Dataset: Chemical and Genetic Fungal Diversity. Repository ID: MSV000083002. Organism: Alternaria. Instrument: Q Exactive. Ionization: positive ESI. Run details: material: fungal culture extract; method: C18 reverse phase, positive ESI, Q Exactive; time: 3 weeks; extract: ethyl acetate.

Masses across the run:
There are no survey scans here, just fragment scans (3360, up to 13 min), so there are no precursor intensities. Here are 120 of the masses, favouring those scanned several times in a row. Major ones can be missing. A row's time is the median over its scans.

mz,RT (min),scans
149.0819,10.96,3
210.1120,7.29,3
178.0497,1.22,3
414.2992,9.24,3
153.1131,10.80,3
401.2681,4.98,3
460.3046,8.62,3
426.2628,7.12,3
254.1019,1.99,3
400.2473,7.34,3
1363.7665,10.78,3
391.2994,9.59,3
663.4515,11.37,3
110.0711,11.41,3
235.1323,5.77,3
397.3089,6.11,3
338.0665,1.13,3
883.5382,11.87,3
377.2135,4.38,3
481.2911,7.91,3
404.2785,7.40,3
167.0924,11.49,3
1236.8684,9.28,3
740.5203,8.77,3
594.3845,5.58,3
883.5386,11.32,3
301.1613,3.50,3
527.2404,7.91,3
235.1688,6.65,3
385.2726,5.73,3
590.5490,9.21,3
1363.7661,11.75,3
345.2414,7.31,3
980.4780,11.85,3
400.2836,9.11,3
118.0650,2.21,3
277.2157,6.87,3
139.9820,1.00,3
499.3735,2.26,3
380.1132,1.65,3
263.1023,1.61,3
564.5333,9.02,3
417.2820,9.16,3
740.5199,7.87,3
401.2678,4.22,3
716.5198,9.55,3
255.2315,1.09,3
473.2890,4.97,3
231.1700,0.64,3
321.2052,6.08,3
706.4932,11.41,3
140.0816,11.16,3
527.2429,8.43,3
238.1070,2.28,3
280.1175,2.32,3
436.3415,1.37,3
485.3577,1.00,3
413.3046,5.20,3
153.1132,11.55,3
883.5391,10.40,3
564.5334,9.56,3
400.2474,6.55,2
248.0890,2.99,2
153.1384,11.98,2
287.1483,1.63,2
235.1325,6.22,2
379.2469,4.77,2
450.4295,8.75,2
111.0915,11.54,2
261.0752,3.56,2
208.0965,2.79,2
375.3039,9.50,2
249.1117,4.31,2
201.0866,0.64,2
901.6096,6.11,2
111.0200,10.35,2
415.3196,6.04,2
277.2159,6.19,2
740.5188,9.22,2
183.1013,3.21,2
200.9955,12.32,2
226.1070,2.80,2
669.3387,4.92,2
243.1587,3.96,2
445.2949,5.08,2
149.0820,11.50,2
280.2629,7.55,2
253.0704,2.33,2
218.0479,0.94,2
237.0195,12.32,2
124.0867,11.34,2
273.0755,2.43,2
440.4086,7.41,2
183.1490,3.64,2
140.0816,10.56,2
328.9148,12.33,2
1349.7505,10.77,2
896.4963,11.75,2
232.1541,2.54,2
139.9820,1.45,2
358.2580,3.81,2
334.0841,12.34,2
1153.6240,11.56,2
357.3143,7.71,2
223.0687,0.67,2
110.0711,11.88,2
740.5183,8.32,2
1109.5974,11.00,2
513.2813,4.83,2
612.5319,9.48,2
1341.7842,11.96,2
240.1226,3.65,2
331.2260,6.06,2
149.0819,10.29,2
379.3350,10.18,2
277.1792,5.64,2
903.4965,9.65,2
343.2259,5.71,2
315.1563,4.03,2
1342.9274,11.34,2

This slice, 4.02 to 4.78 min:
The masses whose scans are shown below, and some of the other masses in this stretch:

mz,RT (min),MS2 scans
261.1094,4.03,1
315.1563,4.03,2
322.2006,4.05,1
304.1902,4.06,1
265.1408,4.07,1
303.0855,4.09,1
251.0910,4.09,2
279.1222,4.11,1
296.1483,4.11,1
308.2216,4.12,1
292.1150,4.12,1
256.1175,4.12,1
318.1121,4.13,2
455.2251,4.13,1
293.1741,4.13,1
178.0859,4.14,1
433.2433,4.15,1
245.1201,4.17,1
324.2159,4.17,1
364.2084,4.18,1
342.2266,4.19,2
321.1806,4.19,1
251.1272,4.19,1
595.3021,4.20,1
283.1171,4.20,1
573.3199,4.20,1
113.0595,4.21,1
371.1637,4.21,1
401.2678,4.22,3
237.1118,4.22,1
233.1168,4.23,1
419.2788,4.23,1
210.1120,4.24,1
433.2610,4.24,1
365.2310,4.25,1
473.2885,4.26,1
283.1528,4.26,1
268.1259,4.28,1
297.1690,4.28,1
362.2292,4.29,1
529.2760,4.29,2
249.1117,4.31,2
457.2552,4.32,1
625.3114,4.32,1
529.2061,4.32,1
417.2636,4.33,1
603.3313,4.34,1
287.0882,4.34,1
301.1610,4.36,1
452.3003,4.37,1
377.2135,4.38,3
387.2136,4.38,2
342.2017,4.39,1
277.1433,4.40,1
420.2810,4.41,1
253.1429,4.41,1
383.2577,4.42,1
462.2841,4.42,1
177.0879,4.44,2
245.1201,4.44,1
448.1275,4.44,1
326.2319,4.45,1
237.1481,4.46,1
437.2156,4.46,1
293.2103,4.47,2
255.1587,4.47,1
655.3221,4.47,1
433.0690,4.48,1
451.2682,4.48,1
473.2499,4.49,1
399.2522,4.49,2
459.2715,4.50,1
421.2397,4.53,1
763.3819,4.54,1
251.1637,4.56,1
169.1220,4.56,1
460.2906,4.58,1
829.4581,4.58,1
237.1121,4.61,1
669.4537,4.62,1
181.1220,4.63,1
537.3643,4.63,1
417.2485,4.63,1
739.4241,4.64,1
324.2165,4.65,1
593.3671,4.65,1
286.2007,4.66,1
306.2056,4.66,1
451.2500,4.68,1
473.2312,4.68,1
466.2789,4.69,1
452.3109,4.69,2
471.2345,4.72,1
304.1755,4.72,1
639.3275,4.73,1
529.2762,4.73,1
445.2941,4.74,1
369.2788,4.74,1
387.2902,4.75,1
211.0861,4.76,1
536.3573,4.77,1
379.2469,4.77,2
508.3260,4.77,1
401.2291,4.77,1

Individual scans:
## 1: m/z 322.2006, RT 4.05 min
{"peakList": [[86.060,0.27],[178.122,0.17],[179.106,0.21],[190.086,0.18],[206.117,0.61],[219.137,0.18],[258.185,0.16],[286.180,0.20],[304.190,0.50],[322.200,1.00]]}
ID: Fragment formulas: 304.190 C18H26NO3+, 206.117 C12H16NO2+, 179.106 C11H15O2+, 86.060 C4H8NO+. The ion is C18H28NO4+. Confidence 0.99.

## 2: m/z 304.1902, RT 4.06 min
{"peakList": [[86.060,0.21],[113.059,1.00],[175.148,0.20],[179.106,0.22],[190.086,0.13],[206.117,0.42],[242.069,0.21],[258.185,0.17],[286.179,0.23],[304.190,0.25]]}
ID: Fragments: 286.179 C18H24NO2+, 206.117 C12H16NO2+, 179.106 C11H15O2+, 113.059 C6H9O2+. The ion is C18H26NO3+. Confidence 0.99.

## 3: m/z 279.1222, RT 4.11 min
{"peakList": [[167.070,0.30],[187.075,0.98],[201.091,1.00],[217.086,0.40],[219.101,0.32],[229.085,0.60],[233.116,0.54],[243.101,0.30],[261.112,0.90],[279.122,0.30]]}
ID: Precursor ion composition C15H19O5+; no structure assigned.

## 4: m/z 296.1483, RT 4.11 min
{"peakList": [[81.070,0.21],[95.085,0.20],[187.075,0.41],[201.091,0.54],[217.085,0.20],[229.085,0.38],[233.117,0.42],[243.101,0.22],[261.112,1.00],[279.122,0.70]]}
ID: C15H22NO5+; most likely C15H18O5 as [M+NH4]+. No structure assigned. Confidence 1.00.

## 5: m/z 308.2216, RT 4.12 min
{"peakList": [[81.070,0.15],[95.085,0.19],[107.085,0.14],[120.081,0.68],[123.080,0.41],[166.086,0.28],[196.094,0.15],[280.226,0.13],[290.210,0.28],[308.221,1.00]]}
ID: Peaks explained: 290.210 C18H28NO2+, 166.086 C9H12NO2+, 123.080 C8H11O+. The ion is C18H30NO3+. Confidence 0.99.

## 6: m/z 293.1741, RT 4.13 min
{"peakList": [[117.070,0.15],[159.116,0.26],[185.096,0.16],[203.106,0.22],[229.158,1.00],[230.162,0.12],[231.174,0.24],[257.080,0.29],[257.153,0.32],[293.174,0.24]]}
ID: The ion is C17H25O4+. Confidence 0.99.

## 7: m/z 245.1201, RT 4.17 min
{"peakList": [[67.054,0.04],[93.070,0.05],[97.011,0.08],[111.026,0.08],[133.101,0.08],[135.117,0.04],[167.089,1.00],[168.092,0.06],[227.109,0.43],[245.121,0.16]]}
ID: The ion is C12H21O3S+. Confidence 0.99.

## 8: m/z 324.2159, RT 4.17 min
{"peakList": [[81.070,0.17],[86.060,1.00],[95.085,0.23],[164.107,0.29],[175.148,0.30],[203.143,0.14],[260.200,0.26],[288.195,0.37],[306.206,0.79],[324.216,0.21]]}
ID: The ion is C18H30NO4+. Confidence 1.00.

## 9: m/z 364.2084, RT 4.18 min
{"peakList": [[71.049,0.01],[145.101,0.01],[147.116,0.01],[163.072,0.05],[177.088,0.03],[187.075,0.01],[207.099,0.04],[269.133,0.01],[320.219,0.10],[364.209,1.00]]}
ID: Tentative composition C18H31NNaO5+. This ion alone may not settle the call. Confidence 0.77.

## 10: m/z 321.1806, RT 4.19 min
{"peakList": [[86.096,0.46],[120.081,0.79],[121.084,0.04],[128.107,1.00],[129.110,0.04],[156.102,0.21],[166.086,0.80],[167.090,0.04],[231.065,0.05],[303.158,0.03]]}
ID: Fragments: 166.086 C9H12NO2+, 128.107 C7H14NO+, 120.081 C8H10N+. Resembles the [M+H]+ spectrum of Valylphenylalanine (CC(C)C(N)C(=O)NC(Cc1ccccc1)C(=O)O, m/z 265.1547); the precursor differs by +C3H4O. Ion C17H25N2O4+, neutral C17H24N2O4. The scaffold is a hypothesis.

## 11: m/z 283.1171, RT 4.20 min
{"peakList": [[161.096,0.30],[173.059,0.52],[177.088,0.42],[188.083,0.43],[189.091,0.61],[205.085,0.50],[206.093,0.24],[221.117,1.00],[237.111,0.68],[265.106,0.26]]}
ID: Fragment formulas: 237.111 C13H17O4+, 221.117 C13H17O3+, 189.091 C12H13O2+. C14H19O6+; most likely C14H18O6 as [M+H]+. No structure assigned. Confidence 0.92.

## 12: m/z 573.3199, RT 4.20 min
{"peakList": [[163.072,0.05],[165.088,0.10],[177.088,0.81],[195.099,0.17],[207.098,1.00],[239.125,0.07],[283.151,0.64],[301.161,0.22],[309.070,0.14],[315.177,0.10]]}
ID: Tentative composition C36H45O6+. This ion alone may not settle the call. Some main peaks are unassigned, so the spectrum may be mixed.

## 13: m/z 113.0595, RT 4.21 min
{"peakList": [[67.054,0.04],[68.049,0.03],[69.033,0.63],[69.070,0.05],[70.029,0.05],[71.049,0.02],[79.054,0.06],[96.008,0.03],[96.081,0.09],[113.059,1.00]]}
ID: [M+H-H2O]+ of C6H10O3; best candidate, uncertain: (Hydroxyethyl)methacrylate, C=C(C)C(=O)OCCO. Confidence 0.67.
Candidates for C6H10O3 [M+H-H2O]+, with the chance of each:
(Hydroxyethyl)methacrylate, C=C(C)C(=O)OCCO (0.67)
none of these (0.33)

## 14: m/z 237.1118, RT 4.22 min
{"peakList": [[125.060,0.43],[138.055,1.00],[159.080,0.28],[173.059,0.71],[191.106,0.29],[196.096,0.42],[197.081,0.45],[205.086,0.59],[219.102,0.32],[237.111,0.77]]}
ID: The ion is C13H17O4+. Confidence 0.99.

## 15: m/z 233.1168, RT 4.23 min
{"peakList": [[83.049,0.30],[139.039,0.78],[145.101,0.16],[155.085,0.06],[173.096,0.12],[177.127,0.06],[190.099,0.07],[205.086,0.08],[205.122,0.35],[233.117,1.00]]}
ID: The ion is C14H17O3+. Confidence 1.00.

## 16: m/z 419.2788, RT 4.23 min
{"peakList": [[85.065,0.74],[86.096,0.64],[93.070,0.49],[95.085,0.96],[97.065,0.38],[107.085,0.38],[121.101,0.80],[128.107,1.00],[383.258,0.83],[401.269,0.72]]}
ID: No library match. No confident formula. Neutral losses: H2O to 401.269, 2 H2O to 383.258. By mass alone: 128.107 C7H14NO+, 121.101 C9H13+, 95.085 C7H11+, 86.096 C5H12N+, 85.065 C5H9O+. Possible markers: 86.096 (leucine or isoleucine immonium).

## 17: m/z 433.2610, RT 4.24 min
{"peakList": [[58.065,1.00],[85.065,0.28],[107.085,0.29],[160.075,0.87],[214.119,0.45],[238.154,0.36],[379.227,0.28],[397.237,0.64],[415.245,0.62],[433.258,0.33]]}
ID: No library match. No confident formula. By mass alone: 107.085 C8H11+, 85.065 C5H9O+, 58.065 C3H8N+.

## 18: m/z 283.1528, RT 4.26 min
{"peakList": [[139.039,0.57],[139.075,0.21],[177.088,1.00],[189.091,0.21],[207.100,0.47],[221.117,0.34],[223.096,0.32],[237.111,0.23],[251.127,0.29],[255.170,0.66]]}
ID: Likely calcium adduct ion: CaC9H27N2O5+. Confidence 0.60.

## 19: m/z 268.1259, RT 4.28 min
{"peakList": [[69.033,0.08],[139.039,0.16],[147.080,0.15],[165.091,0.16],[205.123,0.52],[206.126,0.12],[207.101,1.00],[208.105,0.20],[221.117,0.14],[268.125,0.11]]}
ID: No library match. No confident formula. By mass alone: 69.033 C4H5O+.

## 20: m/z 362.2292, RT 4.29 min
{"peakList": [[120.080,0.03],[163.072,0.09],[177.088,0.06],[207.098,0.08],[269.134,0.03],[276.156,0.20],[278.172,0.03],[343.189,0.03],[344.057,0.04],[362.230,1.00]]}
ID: Tentative composition C19H33NNaO4+. Confidence 0.56.

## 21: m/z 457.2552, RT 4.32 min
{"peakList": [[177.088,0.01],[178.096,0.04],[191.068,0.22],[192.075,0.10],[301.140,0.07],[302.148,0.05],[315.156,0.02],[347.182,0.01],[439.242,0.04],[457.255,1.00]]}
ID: Fragments: 301.140 C16H22NaO4+, 191.068 C9H12NaO3+. C25H38NaO6+; most likely C25H38O6 as [M+Na]+. No structure assigned. Confidence 0.97.

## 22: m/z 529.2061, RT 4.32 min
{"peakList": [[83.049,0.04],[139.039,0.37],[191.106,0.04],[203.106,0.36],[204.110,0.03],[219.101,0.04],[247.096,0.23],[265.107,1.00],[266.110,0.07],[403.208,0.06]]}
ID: Peaks explained: 265.107 C14H17O5+, 203.106 C13H15O2+, 139.039 C7H7O3+. The ion is C28H33O10+. Confidence 0.99.

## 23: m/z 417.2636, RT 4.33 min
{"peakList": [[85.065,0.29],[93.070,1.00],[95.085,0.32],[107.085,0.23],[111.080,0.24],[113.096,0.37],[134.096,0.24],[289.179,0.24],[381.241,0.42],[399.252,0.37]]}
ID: The ion is C25H37O5+. Confidence 1.00.

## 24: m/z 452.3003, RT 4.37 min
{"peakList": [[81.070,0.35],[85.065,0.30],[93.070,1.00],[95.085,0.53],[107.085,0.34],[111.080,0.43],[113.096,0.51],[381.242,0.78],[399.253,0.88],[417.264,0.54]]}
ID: Comes out with scan 21, and the two masses fit one molecule, C25H38O6, as [M+Na]+ there and [M+NH4]+ here. The ion is then C25H42NO6+.

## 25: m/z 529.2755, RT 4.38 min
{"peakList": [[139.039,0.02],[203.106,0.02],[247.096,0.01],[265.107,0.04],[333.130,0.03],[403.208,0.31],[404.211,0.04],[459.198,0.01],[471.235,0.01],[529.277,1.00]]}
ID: Peaks explained: 403.208 C21H32NaO6+, 333.130 C16H22NaO6+, 265.107 C14H17O5+. C28H42NaO8+; most likely C28H42O8 as [M+Na]+. No structure assigned. Confidence 0.95.

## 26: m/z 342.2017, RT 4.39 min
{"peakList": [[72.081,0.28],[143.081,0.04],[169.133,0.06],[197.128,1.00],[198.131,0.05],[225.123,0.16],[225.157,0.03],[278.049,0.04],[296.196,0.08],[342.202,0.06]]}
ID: Fragments: 296.196 C15H26N3O3+, 225.123 C11H17N2O3+, 197.128 C10H17N2O2+, 72.081 C4H10N+. C16H28N3O5+; most likely C16H27N3O5 as [M+H]+. No structure assigned. Confidence 0.84.

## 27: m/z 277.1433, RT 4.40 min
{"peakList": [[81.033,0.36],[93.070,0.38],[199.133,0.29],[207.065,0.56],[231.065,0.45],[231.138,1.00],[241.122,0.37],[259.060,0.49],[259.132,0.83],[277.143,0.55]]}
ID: Assigned product ions: 259.132 C16H19O3+, 231.138 C15H19O2+, 207.065 C11H11O4+, 93.070 C7H9+. The ion is C16H21O4+. Confidence 0.98.

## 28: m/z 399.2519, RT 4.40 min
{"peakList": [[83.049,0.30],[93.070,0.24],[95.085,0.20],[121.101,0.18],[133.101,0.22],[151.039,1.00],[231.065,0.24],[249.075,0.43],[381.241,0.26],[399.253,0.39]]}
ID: Fragment formulas: 381.241 C25H33O3+, 151.039 C8H7O3+, 83.049 C5H7O+. The ion is C25H35O4+. Confidence 0.98.

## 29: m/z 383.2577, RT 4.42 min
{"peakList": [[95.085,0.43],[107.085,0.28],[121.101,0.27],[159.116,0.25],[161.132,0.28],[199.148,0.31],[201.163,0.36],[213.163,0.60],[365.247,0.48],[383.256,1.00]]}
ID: Level 3: related to the [M+H-H2O]+ ion of 9-acetyl-17-hydroxy-10,14-dimethyl-20-oxahexacyclo[11.9.0.0<2,10>.0<4,9>.0<14, 19>.0<19,21>]docosane, CC(=O)C12CCCCC1CC1C3CC4OC45CC(O)CCC5(C)C3CCC12C, with +O -H2 (+13.9793 Da). Ion formula C25H35O3+. Most simply CH2 oxidized to a carbonyl, position undetermined. The scaffold is a hypothesis.

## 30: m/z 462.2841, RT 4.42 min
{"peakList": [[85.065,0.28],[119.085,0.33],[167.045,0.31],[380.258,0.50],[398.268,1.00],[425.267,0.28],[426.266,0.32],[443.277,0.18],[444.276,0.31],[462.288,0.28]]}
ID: Fragment formulas: 398.268 C25H36NO3+, 380.258 C25H34NO2+. The ion is C26H40NO6+. Confidence 0.99.

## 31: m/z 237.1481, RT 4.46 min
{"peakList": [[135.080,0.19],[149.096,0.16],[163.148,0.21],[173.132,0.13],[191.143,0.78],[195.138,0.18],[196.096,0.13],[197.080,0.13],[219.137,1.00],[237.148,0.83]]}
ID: The ion is C14H21O3+. Confidence 1.00.

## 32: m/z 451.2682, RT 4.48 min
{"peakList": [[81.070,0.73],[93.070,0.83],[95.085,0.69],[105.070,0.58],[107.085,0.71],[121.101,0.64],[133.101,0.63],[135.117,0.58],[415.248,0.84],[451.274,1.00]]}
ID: Fragment formulas: 415.248 C25H35O5+, 93.070 C7H9+, 81.070 C6H9+. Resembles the [M+H-2H2O]+ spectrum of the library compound (CC1CCC2(CO)C(C(=O)O)=CCCC2C1(C)CCC(CO)CCO, m/z 319.2268); the precursor differs by +C5H8O4. That gives C25H39O7+. The formula is firmer than the structure.

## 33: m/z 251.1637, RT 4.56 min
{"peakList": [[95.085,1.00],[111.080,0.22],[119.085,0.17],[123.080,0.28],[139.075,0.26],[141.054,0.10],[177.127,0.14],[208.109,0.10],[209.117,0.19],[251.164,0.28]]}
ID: The ion is C15H23O3+. Confidence 1.00.

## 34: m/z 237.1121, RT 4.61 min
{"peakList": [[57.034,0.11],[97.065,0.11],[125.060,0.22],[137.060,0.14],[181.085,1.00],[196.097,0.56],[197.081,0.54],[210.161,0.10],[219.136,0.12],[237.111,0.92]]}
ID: The ion is C13H17O4+. Confidence 0.99.

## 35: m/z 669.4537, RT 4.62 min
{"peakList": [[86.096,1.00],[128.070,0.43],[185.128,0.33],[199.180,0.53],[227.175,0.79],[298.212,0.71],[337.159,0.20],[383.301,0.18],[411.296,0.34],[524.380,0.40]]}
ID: C33H61N6O8+; most likely C33H60N6O8 as [M+H]+. No structure assigned. Confidence 0.95.

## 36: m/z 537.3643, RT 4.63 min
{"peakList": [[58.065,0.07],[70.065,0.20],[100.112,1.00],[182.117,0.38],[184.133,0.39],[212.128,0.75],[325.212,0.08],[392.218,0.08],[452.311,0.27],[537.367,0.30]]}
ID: C28H49N4O6+; most likely C28H48N4O6 as [M+H]+. No structure assigned. Confidence 0.93.

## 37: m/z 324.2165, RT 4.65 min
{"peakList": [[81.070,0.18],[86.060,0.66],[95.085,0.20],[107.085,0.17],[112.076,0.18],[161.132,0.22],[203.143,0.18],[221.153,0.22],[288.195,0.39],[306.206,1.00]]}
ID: The ion is C18H30NO4+. Confidence 1.00.

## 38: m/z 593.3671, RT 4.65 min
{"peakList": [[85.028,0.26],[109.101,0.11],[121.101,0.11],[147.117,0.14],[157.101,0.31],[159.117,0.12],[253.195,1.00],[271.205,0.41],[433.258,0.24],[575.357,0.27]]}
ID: Peaks explained: 271.205 C19H27O+, 253.195 C19H25+. The ion is C33H53O9+. Confidence 1.00. Class: Steroids and steroid derivatives.

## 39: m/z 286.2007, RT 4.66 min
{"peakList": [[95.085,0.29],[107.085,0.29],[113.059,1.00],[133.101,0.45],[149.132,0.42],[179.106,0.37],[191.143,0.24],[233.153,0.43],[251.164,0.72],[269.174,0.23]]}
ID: The ion is C15H28NO4+. Confidence 0.99.

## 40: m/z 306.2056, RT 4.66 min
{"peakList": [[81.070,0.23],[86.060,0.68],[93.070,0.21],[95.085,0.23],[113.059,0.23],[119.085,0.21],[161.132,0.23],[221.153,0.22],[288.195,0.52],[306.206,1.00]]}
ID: The ion is C18H28NO3+. Confidence 1.00.

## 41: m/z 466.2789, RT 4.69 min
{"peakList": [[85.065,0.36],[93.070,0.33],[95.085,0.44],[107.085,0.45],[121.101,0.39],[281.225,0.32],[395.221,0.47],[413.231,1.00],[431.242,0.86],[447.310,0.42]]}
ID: The ion is C25H40NO7+. Confidence 0.97.

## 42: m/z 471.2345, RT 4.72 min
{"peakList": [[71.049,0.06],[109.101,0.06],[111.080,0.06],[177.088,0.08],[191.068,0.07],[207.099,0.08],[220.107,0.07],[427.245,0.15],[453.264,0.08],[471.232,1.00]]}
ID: C25H36NaO7+; most likely C25H36O7 as [M+Na]+. No structure assigned. Confidence 0.93.

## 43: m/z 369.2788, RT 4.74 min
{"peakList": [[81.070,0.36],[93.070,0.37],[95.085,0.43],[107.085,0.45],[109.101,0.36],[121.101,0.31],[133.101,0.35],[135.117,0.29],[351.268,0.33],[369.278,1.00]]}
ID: The ion is C25H37O2+. Confidence 1.00.

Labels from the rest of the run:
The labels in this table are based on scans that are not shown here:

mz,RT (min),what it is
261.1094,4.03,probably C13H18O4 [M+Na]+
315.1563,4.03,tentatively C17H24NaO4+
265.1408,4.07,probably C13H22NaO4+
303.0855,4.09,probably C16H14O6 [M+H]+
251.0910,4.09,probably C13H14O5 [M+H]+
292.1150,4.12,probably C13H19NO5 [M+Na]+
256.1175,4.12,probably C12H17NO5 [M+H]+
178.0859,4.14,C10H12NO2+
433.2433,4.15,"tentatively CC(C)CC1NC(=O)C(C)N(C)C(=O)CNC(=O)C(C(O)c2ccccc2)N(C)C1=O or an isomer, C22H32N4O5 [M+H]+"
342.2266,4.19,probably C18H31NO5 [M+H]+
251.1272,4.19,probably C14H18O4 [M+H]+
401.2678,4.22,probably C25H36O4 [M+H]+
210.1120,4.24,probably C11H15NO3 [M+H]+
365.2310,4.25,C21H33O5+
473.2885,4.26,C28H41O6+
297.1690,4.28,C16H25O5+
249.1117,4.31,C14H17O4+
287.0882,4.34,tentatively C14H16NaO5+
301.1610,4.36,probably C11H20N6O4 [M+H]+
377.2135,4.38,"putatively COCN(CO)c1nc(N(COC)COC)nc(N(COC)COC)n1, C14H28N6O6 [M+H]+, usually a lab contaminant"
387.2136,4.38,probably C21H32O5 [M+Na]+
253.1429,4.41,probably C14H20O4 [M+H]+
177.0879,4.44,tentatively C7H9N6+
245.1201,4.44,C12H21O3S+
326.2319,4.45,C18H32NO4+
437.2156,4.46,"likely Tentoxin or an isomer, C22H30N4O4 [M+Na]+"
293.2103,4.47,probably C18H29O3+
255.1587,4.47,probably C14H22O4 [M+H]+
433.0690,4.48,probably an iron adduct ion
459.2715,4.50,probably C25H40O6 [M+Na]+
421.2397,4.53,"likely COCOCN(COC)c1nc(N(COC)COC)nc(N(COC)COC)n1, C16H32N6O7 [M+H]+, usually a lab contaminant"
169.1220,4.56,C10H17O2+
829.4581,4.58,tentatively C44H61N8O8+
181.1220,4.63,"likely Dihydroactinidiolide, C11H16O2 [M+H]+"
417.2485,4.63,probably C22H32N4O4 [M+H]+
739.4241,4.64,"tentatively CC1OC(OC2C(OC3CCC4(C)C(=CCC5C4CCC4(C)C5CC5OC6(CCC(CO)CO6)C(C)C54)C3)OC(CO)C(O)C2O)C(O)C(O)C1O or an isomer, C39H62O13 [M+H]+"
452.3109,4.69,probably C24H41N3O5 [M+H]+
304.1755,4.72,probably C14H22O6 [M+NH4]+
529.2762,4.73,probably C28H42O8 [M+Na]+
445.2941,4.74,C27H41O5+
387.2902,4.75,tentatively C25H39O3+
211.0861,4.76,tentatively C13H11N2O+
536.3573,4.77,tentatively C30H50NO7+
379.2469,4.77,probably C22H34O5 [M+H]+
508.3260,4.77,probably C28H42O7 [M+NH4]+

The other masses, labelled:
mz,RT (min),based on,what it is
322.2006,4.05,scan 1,C18H28NO4+
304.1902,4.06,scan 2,C18H26NO3+
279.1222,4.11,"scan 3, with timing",probably [M+H]+ of the molecule that gives 296.1483 (C15H18O5)
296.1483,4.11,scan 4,probably C15H18O5 [M+NH4]+
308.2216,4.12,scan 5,C18H30NO3+
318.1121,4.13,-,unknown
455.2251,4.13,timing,probably [M+Na]+ of the molecule that gives 433.2433 (C22H32N4O5)
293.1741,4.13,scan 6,C17H25O4+
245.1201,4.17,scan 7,C12H21O3S+
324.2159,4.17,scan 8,C18H30NO4+
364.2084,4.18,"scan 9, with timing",probably [M+Na]+ of the molecule that gives 342.2266 (C18H31NO5)
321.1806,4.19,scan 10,probably C17H24N2O4 [M+H]+
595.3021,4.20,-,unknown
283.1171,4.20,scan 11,probably C14H18O6 [M+H]+
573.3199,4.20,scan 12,tentatively C36H45O6+ (the spectrum may be mixed)
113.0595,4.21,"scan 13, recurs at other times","tentatively (Hydroxyethyl)methacrylate, C6H10O3 [M+H-H2O]+, usually a lab contaminant (perhaps background, or a peak's tail)"
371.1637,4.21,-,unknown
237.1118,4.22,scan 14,C13H17O4+
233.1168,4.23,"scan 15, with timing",probably [M+H-H2O]+ of the molecule that gives 251.1272 (C14H18O4)
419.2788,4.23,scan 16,unknown
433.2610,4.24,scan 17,unknown
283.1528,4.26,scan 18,probably a calcium adduct ion
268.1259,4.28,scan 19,unknown
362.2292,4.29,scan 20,tentatively C19H33NNaO4+
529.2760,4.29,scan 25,probably C28H42O8 [M+Na]+
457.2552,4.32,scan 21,probably C25H38O6 [M+Na]+
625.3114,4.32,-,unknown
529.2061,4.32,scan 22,C28H33O10+
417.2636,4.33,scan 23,C25H37O5+
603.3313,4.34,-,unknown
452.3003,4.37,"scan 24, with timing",probably [M+NH4]+ of the molecule that gives 457.2552 (C25H38O6)
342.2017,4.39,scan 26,probably C16H27N3O5 [M+H]+
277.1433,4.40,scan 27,C16H21O4+
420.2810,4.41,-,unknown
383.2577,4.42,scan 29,C25H35O3+
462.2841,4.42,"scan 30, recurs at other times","C26H40NO6+ (perhaps background, or a peak's tail)"
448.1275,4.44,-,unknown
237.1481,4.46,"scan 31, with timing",probably [M+H-H2O]+ of the molecule that gives 255.1587 (C14H22O4)
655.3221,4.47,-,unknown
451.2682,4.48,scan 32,C25H39O7+
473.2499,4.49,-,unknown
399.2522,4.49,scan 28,C25H35O4+
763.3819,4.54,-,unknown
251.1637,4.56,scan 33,C15H23O3+
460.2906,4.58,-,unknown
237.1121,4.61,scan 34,C13H17O4+
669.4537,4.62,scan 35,probably C33H60N6O8 [M+H]+
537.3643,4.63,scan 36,probably C28H48N4O6 [M+H]+
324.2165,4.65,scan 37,C18H30NO4+
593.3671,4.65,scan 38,C33H53O9+
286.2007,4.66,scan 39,C15H28NO4+
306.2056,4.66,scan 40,C18H28NO3+
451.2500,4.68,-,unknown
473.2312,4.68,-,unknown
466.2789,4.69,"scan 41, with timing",probably [M+NH4]+ of the molecule that gives 471.2345 (C25H36O7)
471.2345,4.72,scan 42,probably C25H36O7 [M+Na]+
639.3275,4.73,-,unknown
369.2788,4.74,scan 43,C25H37O2+
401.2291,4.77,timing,probably [M+Na]+ of the molecule that gives 379.2469 (C22H34O5)

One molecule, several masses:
- At 4.11 min, 2 masses probably come from one molecule, C15H18O5: 296.1483 [M+NH4]+ and 279.1222 [M+H]+.
- At 4.15 min, 2 masses probably come from one molecule, tentatively CC(C)CC1NC(=O)C(C)N(C)C(=O)CNC(=O)C(C(O)c2ccccc2)N(C)C1=O or an isomer (C22H32N4O5): 433.2433 [M+H]+ and 455.2251 [M+Na]+.
- At 4.19 min, 2 masses probably come from one molecule, C18H31NO5: 342.2266 [M+H]+ and 364.2084 [M+Na]+.
- At 4.19 min, 2 masses probably come from one molecule, C14H18O4: 251.1272 [M+H]+ and 233.1168 [M+H-H2O]+.
- At 4.32 min, 2 masses probably come from one molecule, C25H38O6: 457.2552 [M+Na]+ and 452.3003 [M+NH4]+.
- At 4.47 min, 2 masses probably come from one molecule, C14H22O4: 255.1587 [M+H]+ and 237.1481 [M+H-H2O]+.
- At 4.72 min, 2 masses probably come from one molecule, C25H36O7: 471.2345 [M+Na]+ and 466.2789 [M+NH4]+.
- At 4.77 min, 2 masses probably come from one molecule, C22H34O5: 379.2469 [M+H]+ and 401.2291 [M+Na]+.